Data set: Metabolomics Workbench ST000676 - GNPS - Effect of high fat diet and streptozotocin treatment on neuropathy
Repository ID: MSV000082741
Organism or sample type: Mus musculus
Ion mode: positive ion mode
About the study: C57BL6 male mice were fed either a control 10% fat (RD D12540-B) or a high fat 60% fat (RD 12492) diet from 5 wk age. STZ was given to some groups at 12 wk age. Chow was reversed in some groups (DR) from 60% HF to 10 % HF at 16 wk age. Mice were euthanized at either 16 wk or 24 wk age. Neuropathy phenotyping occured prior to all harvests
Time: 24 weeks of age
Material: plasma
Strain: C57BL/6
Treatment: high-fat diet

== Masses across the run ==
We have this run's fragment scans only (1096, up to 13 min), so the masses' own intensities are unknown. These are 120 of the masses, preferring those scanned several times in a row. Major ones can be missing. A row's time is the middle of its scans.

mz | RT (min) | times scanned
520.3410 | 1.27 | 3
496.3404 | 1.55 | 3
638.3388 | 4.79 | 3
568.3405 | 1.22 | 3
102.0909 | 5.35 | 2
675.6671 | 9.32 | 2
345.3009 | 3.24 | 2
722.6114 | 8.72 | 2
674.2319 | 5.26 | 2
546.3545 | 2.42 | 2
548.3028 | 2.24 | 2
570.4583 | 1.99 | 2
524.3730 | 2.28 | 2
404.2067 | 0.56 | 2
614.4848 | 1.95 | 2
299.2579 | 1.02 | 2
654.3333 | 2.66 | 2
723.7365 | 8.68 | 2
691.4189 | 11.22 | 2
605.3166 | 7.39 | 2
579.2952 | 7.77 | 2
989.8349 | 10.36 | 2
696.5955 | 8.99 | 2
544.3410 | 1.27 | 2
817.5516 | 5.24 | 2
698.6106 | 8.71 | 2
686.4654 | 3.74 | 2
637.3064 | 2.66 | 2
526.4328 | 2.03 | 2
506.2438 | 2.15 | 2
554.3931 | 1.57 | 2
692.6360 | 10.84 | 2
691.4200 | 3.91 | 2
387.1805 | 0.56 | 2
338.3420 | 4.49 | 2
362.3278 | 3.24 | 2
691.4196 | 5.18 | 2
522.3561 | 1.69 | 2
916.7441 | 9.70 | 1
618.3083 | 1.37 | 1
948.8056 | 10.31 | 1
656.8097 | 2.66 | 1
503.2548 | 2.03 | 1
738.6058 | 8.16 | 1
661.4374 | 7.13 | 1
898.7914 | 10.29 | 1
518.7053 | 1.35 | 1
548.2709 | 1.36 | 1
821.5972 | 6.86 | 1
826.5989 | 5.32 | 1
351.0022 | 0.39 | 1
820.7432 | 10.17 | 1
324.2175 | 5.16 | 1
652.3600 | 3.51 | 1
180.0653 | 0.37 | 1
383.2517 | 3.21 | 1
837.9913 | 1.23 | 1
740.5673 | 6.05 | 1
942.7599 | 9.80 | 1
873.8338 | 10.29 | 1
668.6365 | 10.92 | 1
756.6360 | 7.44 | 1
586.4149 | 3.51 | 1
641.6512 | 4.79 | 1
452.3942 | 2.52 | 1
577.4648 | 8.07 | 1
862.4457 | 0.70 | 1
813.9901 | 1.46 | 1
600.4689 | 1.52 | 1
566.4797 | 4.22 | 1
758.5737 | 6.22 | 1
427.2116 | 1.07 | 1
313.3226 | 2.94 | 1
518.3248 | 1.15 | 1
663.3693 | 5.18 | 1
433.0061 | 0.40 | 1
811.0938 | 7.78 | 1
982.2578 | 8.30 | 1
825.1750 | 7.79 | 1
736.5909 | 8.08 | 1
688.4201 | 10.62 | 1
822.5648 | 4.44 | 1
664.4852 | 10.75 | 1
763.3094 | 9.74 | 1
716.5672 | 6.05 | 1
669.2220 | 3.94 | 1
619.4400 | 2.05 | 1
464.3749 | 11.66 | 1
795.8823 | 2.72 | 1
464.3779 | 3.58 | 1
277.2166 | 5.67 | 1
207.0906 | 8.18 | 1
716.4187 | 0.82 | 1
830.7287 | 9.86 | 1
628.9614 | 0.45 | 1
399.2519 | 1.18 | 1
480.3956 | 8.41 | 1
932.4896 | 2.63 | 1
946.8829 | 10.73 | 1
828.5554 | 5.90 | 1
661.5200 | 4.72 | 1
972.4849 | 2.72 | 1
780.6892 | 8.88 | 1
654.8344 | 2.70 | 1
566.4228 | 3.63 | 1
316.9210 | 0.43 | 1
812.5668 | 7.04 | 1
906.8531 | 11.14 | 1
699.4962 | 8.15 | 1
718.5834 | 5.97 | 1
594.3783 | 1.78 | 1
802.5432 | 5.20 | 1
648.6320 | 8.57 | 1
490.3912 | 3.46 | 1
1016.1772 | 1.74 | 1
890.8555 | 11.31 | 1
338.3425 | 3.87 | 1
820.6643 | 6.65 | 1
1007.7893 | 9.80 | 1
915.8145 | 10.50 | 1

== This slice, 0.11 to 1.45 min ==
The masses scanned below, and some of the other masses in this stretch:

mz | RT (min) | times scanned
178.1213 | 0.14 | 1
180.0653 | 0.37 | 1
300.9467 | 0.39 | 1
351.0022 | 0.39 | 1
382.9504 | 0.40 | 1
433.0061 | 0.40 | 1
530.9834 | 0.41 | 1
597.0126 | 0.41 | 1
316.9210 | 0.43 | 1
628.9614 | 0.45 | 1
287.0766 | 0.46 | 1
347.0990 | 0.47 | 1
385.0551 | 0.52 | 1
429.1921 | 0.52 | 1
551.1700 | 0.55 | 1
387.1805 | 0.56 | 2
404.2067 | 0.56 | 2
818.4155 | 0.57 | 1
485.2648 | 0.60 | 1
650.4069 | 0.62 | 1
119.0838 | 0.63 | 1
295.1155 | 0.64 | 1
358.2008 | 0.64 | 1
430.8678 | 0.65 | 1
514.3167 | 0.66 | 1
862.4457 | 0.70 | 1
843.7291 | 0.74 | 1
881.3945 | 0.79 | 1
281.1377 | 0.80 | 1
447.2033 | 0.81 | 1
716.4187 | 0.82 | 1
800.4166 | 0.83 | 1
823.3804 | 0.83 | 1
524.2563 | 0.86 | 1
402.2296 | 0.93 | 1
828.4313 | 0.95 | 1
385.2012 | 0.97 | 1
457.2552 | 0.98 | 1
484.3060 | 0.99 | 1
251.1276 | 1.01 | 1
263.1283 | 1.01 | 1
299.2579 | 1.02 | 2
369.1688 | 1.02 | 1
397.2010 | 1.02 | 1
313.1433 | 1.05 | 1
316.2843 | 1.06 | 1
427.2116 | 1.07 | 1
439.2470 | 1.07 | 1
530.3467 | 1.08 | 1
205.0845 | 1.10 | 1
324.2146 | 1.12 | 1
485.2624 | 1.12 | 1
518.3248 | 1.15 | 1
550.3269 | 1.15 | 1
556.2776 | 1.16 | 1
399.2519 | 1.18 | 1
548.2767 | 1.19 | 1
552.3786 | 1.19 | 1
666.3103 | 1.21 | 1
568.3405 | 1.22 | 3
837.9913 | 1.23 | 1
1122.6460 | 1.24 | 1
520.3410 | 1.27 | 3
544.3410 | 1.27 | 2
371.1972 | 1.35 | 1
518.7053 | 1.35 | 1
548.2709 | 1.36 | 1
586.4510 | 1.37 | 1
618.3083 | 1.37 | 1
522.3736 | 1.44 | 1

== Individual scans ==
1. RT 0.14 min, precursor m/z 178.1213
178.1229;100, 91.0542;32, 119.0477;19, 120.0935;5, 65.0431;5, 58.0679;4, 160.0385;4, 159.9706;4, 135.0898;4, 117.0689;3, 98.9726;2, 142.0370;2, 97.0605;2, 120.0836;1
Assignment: Neutral losses: C3H9N to 119.0477. Small ions: 91.0542 C7H7+. Possible markers: 91.0542 (benzyl or tropylium).

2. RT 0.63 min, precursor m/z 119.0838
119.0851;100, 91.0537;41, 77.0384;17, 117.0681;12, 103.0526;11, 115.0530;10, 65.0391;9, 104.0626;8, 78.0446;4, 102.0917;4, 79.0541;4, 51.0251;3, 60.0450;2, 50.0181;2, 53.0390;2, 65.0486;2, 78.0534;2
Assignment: Small ions: 79.0541 C6H7+, 60.0450 C2H6NO+.

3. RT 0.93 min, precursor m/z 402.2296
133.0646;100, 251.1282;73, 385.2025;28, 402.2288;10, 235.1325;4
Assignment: Tentative composition C23H32NO5+. Estimated probability 0.67.
Annotated peaks: 133.0646 C9H9O+; 235.1325 C14H19O3+; 251.1282 C14H19O4+; 385.2025 C23H29O5+ (NH3 lost); 402.2288 C23H32NO5+ precursor

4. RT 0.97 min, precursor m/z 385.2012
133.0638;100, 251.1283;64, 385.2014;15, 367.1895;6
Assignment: C23H29O5+; most likely C23H28O5 as [M+H]+. No structure assigned. Estimated probability 0.86.
Annotated peaks: 133.0638 C9H9O+; 251.1283 C14H19O4+; 367.1895 C23H27O4+ (H2O lost); 385.2014 C23H29O5+ precursor

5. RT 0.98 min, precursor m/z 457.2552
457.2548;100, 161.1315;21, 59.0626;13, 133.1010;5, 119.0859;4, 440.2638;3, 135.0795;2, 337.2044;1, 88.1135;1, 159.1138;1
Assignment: Small ions: 133.1010 C10H13+, 119.0859 C9H11+, 88.1135 C5H14N+.

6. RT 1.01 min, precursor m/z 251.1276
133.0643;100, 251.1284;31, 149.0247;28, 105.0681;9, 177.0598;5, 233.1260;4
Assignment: C14H19O4+; most likely C14H18O4 as [M+H]+. No structure assigned. A better scan would help confirm this. Estimated probability 0.88.
Ranked candidates for C14H18O4 [M+H]+: 2-methylpropanoyloxymethyl 4-ethylbenzoate, CCc1ccc(C(=O)OCOC(=O)C(C)C)cc1, p=0.14; something else, p=0.86
Annotated peaks: 105.0681 C8H9+; 133.0643 C9H9O+; 251.1284 C14H19O4+ precursor

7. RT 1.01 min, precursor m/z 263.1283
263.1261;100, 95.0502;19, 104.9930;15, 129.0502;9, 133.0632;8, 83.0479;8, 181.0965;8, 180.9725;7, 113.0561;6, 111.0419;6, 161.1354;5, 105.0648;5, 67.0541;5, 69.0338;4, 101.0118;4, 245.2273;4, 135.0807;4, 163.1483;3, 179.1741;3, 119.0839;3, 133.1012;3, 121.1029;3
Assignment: Tentative composition C15H19O4+.

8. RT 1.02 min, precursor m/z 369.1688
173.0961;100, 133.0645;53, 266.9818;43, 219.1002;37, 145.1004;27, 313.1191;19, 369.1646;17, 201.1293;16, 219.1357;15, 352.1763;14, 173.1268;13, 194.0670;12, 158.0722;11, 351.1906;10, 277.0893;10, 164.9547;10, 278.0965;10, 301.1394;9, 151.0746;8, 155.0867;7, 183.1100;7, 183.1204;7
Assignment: Tentative composition C20H26NaO5+. A better scan would help confirm this. Estimated probability 0.78.
Annotated peaks: 133.0645 C9H9O+; 145.1004 C11H13+; 151.0746 C9H11O2+; 155.0867 C12H11+; 173.0961 C12H13O+; 301.1394 C16H22NaO4+ (C4H4O lost); 369.1646 C20H26NaO5+ precursor

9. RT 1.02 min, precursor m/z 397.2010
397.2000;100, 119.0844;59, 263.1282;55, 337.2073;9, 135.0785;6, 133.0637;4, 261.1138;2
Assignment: Ion formula C24H29O5+; adduct and structure open. Estimated probability 0.94.
Ranked candidates for C24H30O6 [M+H-H2O]+: Dimethyldibenzylidene sorbitol, Cc1ccc(C2OC3COC(c4ccc(C)c(C)c4)OC3C(C(O)CO)O2)cc1C, p=0.21; Cc1ccc(C)c(C2OC3COC(c4cc(C)ccc4C)OC3C(C(O)CO)O2)c1, p=0.04; something else, p=0.75
Annotated peaks: 119.0844 C9H11+; 133.0637 C9H9O+; 261.1138 C15H17O4+; 263.1282 C15H19O4+; 397.2000 C24H29O5+ precursor

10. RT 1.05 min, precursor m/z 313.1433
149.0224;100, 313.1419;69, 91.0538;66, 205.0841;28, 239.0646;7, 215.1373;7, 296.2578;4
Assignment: Likely Benzyl butyl phthalate, CCCCOC(=O)c1ccccc1C(=O)OCc1ccccc1 or a close isomer (C19H20O4, [M+H]+). Estimated probability 0.71. Class: Benzene and substituted derivatives.
Annotated peaks: 91.0538 C7H7+; 149.0224 C8H5O3+; 205.0841 C12H13O3+; 313.1419 C19H21O4+ precursor

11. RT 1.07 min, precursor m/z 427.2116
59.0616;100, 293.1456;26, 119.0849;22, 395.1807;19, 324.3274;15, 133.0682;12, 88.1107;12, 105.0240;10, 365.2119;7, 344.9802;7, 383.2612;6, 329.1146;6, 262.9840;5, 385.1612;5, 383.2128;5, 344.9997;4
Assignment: Neutral losses: CH4O to 395.1807. Small ions: 88.1107 C5H14N+, 59.0616 C2H7N2+.

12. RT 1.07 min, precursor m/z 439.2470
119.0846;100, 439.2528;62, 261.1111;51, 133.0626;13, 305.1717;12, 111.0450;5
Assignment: Tentative composition C27H35O5+. Estimated probability 0.57.
Annotated peaks: 111.0450 C6H7O2+; 119.0846 C9H11+; 261.1111 C15H17O4+; 305.1717 C18H25O4+

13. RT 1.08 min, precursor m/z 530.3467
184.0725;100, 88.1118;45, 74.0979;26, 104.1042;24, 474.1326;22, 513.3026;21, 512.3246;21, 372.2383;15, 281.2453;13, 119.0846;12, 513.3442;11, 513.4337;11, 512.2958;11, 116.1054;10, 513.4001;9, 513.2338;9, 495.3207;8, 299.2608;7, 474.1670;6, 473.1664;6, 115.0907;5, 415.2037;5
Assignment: Tentative formulas, best first: C31H48NO6+, score 0.10. Small ions: 88.1118 C5H14N+.

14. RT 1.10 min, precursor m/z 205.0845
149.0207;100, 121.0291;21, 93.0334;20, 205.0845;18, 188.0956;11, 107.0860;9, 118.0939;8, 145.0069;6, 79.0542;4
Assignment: Ion formula C12H13O3+; adduct and structure open. A better scan would help confirm this. Much of the strong signal is not assigned to this ion.

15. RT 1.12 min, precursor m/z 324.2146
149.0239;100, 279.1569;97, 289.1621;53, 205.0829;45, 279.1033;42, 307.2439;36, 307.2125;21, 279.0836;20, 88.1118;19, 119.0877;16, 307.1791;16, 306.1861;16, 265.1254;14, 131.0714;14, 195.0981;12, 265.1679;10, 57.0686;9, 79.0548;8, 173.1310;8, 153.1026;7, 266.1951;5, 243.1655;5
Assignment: Tentative composition C18H30NO4+. A better scan would help confirm this.

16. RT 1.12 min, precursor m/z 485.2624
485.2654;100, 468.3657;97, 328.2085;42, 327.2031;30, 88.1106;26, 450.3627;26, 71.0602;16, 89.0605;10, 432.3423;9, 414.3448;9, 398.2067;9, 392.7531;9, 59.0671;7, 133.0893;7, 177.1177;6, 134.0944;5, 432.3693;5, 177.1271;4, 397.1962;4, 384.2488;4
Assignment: Small ions: 89.0605 C4H9O2+, 88.1106 C5H14N+, 71.0602 C3H7N2+.

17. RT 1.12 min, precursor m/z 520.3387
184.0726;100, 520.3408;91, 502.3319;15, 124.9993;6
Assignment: C26H51NO7P+; most likely C26H50NO7P as [M+H]+. No structure assigned. Estimated probability 0.95. Class: Glycerophospholipids.
Annotated peaks: 124.9993 C2H6O4P+; 184.0726 C5H15NO4P+; 502.3319 C26H49NO6P+ (H2O lost); 520.3408 C26H51NO7P+ precursor

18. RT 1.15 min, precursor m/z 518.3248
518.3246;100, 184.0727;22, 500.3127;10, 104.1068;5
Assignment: [M+H]+ of LPC 18:3, C26H48NO7P (rule-based lipid annotation). Double-bond position and branching are not determined.
Annotated peaks: 104.1068 C5H14NO+; 184.0727 C5H15NO4P+; 500.3127 C26H47NO6P+ (H2O lost); 518.3246 C26H49NO7P+ precursor

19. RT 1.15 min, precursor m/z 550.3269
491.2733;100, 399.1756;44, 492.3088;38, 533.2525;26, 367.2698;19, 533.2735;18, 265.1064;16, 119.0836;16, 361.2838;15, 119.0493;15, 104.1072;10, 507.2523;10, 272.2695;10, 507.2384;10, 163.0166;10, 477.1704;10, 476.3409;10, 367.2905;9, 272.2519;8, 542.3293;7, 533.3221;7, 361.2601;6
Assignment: Tentative composition C30H49NO6P+. Another ion of the same compound would help confirm this.

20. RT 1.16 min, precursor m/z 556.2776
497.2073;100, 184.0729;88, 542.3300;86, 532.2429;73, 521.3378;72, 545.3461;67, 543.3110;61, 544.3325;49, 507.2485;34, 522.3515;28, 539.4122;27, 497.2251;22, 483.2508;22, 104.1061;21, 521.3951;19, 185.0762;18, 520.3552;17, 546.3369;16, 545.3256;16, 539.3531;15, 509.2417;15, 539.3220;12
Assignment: Appears at about the same time as scan 18, and the two masses fit one molecule, C26H48NO7P, as [M+H]+ there and [M+K]+ here. Without that clue: Tentative composition C24H49KNNaO7P+. Another ion of the same compound would help confirm this.

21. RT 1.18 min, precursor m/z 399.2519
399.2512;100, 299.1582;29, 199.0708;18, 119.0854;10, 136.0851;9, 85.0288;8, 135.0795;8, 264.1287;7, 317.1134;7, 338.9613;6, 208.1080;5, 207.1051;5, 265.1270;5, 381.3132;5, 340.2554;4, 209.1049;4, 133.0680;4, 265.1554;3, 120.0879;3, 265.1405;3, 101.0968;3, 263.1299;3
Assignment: [M+H]+ of C18H39O7P; best candidate, uncertain: Tri(butoxyethyl)phosphate, CCCCOCCOP(=O)(OCCOCCCC)OCCOCCCC. Estimated probability 0.58. Class: Organic phosphoric acids and derivatives.
Ranked candidates for C18H39O7P [M+H]+: Tri(butoxyethyl)phosphate, CCCCOCCOP(=O)(OCCOCCCC)OCCOCCCC, p=0.62; tris[1-(2-methylpropoxy)ethyl] phosphate, CC(C)COC(C)OP(=O)(OC(C)OCC(C)C)OC(C)OCC(C)C, p=0.05; something else, p=0.33
Annotated peaks: 85.0288 C4H5O2+; 101.0968 C6H13O+; 119.0854 C9H11+; 135.0795 C9H11O+; 199.0708 C6H16O5P+; 265.1554 C12H26O4P+; 299.1582 C12H28O6P+; 399.2512 C18H40O7P+ precursor

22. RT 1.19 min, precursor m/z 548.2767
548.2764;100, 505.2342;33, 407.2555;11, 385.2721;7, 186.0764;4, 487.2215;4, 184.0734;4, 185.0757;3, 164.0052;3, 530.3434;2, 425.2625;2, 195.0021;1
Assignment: Tentative composition C27H44NNaO7P+. Estimated probability 0.79. Class: Glycerophospholipids.
Annotated peaks: 186.0764 C8H12NO4+; 195.0021 C3H9NaO6P+; 487.2215 C25H37NaO6P+ (C2H7NO lost); 505.2342 C25H39NaO7P+ (C2H5N lost); 548.2764 C27H44NNaO7P+ precursor

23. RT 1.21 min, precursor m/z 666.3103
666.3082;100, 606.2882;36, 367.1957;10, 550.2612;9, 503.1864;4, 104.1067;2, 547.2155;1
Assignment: Tentative formulas, best first: C40H44NO8+, score 0.11. Neutral losses: C2H4O2 to 606.2882. Small ions: 104.1067 C5H14NO+.

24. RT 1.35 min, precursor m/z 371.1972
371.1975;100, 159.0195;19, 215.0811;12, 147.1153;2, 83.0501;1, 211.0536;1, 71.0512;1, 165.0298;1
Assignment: Reads as metal adduct ion. Estimated probability 0.51.

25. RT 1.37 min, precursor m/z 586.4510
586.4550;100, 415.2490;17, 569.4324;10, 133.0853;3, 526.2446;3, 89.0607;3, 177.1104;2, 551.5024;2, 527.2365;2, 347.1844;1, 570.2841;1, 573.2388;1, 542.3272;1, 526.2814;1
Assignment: C29H64NO10+; most likely C29H60O10 as [M+NH4]+. No structure assigned. Estimated probability 0.87. Class: Organooxygen compounds. A better scan would help confirm this.
Ranked candidates for C29H60O10 [M+NH4]+: CCCCCCCCCCCOCCOCCOCCOCCOCCOCCOCCOCCOCCO, p=0.48; something else, p=0.52
Annotated peaks: 89.0607 C4H9O2+; 133.0853 C6H13O3+; 177.1104 C8H17O4+; 415.2490 C18H39O10+; 586.4550 C29H64NO10+ precursor

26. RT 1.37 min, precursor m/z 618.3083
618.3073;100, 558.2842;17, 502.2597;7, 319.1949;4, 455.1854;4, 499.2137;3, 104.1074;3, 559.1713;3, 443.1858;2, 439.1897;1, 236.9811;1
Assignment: Neutral losses: C2H4O2 to 558.2842. Small ions: 104.1074 C5H14NO+. Possible markers: 104.1074 (choline).

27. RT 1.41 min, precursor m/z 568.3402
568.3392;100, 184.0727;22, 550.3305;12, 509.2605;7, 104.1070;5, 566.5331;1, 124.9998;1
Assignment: Likely the lipid LPC 22:6 (C30H50NO7P, [M+H]+). Estimated probability 0.71.
Annotated peaks: 104.1070 C5H14NO+; 124.9998 C2H6O4P+; 184.0727 C5H15NO4P+; 509.2605 C27H42O7P+ (C3H9N lost); 550.3305 C30H49NO6P+ (H2O lost); 568.3392 C30H51NO7P+ precursor

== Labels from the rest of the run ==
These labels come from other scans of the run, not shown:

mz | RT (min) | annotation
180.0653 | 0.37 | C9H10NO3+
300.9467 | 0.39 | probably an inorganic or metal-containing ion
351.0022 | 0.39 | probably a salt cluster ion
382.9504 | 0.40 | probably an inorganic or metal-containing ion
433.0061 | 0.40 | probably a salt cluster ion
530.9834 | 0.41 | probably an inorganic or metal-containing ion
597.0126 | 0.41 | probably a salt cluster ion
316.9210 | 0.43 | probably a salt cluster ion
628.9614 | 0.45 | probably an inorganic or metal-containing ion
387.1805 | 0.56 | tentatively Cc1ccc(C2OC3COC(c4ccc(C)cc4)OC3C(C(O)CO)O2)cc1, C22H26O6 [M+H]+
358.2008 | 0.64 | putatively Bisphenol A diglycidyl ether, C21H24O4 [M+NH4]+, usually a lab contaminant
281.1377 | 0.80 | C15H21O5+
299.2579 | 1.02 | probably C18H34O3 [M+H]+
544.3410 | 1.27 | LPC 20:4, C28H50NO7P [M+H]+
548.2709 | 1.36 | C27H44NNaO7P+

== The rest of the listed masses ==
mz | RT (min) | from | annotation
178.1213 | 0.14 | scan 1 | not assigned
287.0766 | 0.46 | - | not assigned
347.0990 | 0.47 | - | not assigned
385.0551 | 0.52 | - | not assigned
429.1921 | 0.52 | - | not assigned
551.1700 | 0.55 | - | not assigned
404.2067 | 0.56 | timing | probably [M+NH4]+ of the molecule that gives 387.1805 (C22H26O6)
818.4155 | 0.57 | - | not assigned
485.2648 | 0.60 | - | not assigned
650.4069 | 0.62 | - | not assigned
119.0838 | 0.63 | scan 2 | not assigned
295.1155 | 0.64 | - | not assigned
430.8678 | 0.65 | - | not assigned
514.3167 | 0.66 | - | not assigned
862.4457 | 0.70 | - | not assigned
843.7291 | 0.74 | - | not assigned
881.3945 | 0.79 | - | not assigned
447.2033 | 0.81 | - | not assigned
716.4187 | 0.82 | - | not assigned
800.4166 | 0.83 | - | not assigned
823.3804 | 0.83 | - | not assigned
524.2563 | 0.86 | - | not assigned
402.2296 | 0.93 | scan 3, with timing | probably [M+NH4]+ of the molecule that gives 385.2012 (C23H28O5)
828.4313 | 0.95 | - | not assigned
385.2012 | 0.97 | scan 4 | probably C23H28O5 [M+H]+
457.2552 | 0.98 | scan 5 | not assigned
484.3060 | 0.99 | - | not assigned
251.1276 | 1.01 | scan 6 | probably C14H18O4 [M+H]+
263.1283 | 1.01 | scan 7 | tentatively C15H19O4+
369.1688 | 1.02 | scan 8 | tentatively C20H26NaO5+
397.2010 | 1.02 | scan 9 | C24H29O5+
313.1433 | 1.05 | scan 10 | likely Benzyl butyl phthalate or an isomer, C19H20O4 [M+H]+, usually a lab contaminant
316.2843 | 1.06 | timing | probably [M+NH4]+ of the molecule that gives 299.2579 (C18H34O3)
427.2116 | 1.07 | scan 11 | not assigned
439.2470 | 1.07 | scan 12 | tentatively C27H35O5+
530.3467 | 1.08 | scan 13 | not assigned
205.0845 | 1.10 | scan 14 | probably C12H13O3+ (the spectrum may be mixed)
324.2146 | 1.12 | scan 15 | tentatively C18H30NO4+
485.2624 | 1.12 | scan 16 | not assigned
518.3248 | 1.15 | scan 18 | LPC 18:3, C26H48NO7P [M+H]+
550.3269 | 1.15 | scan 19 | tentatively C30H49NO6P+
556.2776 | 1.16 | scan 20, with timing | tentatively C24H49KNNaO7P+, though it may just be [M+K]+ of the molecule that gives 518.3248 (LPC 18:3)
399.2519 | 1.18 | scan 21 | tentatively Tri(butoxyethyl)phosphate, C18H39O7P [M+H]+, usually a lab contaminant
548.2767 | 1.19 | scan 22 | tentatively C27H44NNaO7P+
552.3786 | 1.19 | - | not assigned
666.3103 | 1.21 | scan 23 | not assigned
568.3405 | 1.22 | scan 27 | likely LPC 22:6, C30H50NO7P [M+H]+
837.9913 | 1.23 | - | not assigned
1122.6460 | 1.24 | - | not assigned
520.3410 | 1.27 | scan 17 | probably C26H50NO7P [M+H]+
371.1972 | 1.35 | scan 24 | probably a metal adduct ion
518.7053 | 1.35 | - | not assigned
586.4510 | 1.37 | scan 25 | probably C29H60O10 [M+NH4]+
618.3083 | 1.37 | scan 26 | not assigned
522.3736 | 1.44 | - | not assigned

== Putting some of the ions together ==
- At 0.56 min, 2 masses probably come from one molecule, tentatively Cc1ccc(C2OC3COC(c4ccc(C)cc4)OC3C(C(O)CO)O2)cc1 (C22H26O6): 387.1805 [M+H]+ and 404.2067 [M+NH4]+.
- At 0.97 min, 2 masses probably come from one molecule, C23H28O5: 385.2012 [M+H]+ and 402.2296 [M+NH4]+.
- At 1.02 min, 2 masses probably come from one molecule, C18H34O3: 299.2579 [M+H]+ and 316.2843 [M+NH4]+.